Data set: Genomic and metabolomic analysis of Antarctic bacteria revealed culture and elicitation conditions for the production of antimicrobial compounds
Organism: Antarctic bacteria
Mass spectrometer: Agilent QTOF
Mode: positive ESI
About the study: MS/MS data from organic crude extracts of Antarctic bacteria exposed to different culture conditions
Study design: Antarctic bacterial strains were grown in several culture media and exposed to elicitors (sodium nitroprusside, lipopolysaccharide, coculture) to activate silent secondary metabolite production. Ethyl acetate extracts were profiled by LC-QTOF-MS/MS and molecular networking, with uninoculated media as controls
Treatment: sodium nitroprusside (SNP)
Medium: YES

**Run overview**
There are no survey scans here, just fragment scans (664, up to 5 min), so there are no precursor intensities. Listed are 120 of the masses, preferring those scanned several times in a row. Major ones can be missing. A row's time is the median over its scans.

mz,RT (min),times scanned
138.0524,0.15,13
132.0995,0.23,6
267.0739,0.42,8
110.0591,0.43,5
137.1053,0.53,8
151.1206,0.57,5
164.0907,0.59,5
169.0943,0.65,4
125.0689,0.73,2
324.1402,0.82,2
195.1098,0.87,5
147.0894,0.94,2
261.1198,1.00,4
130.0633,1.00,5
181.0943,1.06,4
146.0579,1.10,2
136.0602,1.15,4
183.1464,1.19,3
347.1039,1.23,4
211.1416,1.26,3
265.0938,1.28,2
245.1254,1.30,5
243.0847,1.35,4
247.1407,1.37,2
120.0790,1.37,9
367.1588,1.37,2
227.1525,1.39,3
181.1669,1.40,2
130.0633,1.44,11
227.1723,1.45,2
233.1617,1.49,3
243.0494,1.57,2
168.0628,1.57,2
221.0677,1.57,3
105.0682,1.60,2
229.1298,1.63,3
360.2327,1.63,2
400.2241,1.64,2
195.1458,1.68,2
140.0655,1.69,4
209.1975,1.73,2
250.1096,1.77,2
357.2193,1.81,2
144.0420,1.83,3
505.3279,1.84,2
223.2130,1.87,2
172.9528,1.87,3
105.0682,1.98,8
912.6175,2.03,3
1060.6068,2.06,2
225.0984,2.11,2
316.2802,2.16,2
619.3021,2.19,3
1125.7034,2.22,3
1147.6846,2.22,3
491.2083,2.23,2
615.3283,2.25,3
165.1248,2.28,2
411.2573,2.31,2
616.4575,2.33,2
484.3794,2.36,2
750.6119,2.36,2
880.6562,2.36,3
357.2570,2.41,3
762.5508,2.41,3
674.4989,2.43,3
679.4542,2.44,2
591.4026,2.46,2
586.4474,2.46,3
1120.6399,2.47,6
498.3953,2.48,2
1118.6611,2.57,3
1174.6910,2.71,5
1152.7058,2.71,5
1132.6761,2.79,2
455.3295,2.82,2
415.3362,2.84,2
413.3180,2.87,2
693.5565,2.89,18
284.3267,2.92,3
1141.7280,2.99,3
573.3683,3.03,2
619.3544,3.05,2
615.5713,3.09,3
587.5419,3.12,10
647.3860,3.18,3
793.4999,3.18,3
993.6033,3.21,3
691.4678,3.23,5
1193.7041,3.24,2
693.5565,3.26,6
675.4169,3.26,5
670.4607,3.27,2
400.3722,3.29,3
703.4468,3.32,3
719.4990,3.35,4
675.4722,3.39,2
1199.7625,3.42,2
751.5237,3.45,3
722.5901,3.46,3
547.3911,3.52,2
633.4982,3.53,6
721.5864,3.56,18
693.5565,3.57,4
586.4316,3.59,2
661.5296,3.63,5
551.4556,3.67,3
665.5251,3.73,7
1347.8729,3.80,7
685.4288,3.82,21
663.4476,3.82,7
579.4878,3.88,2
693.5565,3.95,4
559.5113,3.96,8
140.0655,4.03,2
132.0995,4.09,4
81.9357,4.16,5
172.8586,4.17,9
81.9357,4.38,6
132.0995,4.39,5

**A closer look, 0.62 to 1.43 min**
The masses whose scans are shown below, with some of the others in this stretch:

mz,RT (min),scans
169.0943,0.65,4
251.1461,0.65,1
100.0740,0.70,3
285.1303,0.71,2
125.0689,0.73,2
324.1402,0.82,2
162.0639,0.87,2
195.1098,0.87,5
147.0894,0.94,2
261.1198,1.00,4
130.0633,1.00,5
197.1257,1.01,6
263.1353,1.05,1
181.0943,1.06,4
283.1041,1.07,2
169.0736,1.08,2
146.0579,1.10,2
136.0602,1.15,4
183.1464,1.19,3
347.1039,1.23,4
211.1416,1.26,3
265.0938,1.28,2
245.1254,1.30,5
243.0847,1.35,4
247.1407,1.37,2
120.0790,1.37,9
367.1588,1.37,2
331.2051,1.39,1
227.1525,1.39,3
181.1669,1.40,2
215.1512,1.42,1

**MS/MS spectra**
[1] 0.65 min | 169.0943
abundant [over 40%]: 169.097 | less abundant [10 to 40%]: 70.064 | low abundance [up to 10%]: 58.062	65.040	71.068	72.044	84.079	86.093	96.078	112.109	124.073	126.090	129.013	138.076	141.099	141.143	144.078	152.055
Neutral losses: CO to 141.099, HNCO to 126.090. Fragments with one fitting formula: 84.079 C5H10N+, 72.044 C3H6NO+, 70.064 C4H8N+. No formula scored well. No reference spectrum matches.

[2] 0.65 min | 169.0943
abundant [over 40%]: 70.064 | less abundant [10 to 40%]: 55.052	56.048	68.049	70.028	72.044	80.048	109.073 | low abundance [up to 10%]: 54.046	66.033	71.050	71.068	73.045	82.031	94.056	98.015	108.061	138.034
Neutral losses: C2H4O2 to 109.073. Fragments with one fitting formula: 72.044 C3H6NO+, 70.064 C4H8N+, 56.048 C3H6N+. No formula scored well. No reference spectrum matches.

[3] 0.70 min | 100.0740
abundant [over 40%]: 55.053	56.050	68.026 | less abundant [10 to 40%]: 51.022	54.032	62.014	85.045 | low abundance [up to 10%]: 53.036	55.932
Neutral losses: CH3NO to 55.053, C2H6O to 54.032. Fragments with one fitting formula: 56.050 C3H6N+, 55.053 C4H7+, 54.032 C3H4N+. No formula scored well. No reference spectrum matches.

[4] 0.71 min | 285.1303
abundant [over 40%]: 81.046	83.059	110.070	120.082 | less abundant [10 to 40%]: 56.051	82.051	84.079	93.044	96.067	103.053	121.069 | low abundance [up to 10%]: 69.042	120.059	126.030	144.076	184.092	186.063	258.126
Best ion formula, uncertain: C15H17N4O2+. A better scan would help confirm this. (p = 0.78).
Possible structures (probability): CYCLO(-HIS-PHE), O=C1NC(Cc2cnc[nH]2)C(=O)NC1Cc1ccccc1 as [M+H]+: 0.36; Phe-his, NC(Cc1ccccc1)C(=O)NC(Cc1cnc[nH]1)C(=O)O as [M+H-H2O]+: 0.10; not listed: 0.54
Annotated peaks: 81.046: C4H5N2+; 83.059: C4H7N2+; 84.079: C5H10N+; 93.044: C5H5N2+; 103.053: C8H7+; 110.070: C5H8N3+; 126.030: C4H4N3O2+; 144.076: C5H10N3O2+; 258.126: C14H16N3O2+ (loss of HCN)

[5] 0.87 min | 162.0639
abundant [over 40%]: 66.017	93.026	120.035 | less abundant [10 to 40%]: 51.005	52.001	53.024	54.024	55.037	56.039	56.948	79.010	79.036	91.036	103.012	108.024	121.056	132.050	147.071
Best ion formula, uncertain: C8H8N3O+. A better scan would help confirm this. Much of the strong signal is not assigned to this ion.

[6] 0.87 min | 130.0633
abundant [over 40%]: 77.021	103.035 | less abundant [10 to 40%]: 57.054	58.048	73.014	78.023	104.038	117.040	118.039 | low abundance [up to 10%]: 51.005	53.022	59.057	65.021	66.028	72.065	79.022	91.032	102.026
Best ion formula, uncertain: C9H8N+. A better scan would help confirm this.

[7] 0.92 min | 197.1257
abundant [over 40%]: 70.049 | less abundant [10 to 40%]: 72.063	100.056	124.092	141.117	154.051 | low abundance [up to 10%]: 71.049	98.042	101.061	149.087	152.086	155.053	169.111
Best ion formula, uncertain: C10H17N2O2+. A better scan would help confirm this. Much of the strong signal is not assigned to this ion.

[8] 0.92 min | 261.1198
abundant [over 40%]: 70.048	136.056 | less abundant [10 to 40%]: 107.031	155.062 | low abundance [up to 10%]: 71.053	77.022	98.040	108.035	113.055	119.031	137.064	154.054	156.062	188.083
Best ion formula, uncertain: C14H17N2O3+. A better scan would help confirm this.

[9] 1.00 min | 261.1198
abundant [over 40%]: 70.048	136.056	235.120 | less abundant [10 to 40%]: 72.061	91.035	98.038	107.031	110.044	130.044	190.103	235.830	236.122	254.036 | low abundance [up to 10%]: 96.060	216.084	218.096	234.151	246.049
Ion formula C14H17N2O3+; adduct and structure open. A better scan would help confirm this.

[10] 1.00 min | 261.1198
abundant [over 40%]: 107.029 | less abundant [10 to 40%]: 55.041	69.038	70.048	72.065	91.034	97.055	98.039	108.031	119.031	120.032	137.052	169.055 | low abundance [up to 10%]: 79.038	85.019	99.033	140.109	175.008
Best ion formula, uncertain: C14H17N2O3+. A better scan would help confirm this. Much of the strong signal is not assigned to this ion.

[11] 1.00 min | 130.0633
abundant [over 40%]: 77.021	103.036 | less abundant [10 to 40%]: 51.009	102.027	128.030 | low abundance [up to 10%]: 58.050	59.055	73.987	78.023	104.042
Ion formula C9H8N+; adduct and structure open. A better scan would help confirm this.

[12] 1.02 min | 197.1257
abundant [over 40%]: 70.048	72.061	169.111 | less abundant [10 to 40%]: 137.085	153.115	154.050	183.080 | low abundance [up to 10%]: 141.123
Ion formula C10H17N2O2+; adduct and structure open. A better scan would help confirm this.

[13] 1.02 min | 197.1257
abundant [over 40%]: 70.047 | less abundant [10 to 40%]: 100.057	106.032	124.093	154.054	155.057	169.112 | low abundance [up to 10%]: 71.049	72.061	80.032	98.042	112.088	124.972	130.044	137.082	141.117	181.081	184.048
Ion formula C10H17N2O2+; adduct and structure open. A better scan would help confirm this. Much of the strong signal is not assigned to this ion.

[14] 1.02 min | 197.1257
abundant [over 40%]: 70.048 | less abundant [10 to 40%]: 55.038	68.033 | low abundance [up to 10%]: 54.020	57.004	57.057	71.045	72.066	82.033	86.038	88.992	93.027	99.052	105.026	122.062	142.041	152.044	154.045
Ion formula C10H17N2O2+; adduct and structure open. A better scan would help confirm this. Much of the strong signal is not assigned to this ion.

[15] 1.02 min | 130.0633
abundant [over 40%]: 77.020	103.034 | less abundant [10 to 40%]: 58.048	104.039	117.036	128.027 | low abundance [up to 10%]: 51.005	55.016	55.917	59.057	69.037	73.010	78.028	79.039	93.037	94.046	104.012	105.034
Best ion formula, uncertain: C9H8N+. A better scan would help confirm this.

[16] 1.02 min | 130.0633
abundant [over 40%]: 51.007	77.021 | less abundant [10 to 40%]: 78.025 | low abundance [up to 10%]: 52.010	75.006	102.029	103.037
Best ion formula, uncertain: C9H8N+. A better scan would help confirm this. Much of the strong signal is not assigned to this ion.

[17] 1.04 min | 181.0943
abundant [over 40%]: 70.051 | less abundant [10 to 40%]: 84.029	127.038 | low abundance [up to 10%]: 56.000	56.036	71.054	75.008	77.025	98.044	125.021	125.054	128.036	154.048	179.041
Best ion formula, uncertain: C7H14N2NaO2+. This ion alone may not settle the call. (p = 0.62)

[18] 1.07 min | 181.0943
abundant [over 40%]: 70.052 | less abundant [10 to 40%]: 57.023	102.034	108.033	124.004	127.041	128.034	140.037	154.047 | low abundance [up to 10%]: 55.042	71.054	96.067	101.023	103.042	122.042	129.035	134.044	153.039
No formula scored well. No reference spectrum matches.

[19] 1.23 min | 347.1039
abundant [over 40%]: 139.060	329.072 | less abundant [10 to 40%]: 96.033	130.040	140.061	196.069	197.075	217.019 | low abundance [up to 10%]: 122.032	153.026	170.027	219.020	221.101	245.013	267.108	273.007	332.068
Best ion formula, uncertain: C20H16ClN4+. A better scan would help confirm this.

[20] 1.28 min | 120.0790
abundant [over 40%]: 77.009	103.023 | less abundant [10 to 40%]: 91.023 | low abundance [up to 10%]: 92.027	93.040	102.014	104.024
Best ion formula, uncertain: C8H10N+. A better scan would help confirm this. Much of the strong signal is not assigned to this ion.

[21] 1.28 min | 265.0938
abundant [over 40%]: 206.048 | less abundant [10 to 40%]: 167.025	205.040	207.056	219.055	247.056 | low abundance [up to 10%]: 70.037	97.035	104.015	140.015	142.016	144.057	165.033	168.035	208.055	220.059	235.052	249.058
Tentatively Perlolyrine, OCc1ccc(-c2nccc3c2[nH]c2ccccc23)o1 (C16H12N2O2, [M+H]+). A better scan would help confirm this. (p = 0.52).
Possible structures for C16H12N2O2 [M+H]+ (probability): Perlolyrine, OCc1ccc(-c2nccc3c2[nH]c2ccccc23)o1: 0.52; not listed: 0.48
Annotated peaks: 207.056: C13H7N2O+ (loss of C3H6O)

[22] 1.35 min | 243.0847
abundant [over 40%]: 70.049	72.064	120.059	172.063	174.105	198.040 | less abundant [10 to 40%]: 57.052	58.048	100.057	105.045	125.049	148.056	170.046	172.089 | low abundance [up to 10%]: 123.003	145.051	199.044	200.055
Best ion formula, uncertain: C12H11N4O2+. A better scan would help confirm this. Much of the strong signal is not assigned to this ion.

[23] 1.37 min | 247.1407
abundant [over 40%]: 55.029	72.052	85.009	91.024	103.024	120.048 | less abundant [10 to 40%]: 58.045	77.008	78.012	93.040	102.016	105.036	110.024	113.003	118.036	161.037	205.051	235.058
Best ion formula, uncertain: C14H19N2O2+. A better scan would help confirm this. Much of the strong signal is not assigned to this ion.

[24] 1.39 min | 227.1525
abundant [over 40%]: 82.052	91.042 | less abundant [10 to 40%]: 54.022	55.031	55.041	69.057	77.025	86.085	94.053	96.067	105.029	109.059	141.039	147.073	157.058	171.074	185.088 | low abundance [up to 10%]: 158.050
Candidate ion formulas, none certain: C15H19N2+, score 0.49. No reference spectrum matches.

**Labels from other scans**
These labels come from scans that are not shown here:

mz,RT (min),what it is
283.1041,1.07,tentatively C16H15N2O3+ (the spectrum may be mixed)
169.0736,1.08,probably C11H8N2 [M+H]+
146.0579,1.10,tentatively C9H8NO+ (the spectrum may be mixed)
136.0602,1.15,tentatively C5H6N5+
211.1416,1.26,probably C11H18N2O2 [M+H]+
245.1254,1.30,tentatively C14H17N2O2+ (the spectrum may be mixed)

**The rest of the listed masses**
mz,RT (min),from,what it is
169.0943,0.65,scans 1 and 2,unknown
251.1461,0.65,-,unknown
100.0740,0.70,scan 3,unknown
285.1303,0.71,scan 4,tentatively C15H17N4O2+
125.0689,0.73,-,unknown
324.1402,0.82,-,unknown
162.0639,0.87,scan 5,tentatively C8H8N3O+ (the spectrum may be mixed)
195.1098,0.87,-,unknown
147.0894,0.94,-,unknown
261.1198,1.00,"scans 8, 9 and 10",tentatively C14H17N2O3+
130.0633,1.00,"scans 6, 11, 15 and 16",tentatively C9H8N+
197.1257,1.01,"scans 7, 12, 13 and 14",tentatively C10H17N2O2+ (the spectrum may be mixed)
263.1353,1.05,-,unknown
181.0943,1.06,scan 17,tentatively C7H14N2NaO2+
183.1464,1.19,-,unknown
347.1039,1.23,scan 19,tentatively C20H16ClN4+
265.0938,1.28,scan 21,"tentatively Perlolyrine, C16H12N2O2 [M+H]+"
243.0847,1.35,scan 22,tentatively C12H11N4O2+ (the spectrum may be mixed)
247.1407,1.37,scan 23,tentatively C14H19N2O2+ (the spectrum may be mixed)
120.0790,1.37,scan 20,tentatively C8H10N+ (the spectrum may be mixed)
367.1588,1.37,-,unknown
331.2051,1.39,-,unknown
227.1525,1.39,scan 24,unknown
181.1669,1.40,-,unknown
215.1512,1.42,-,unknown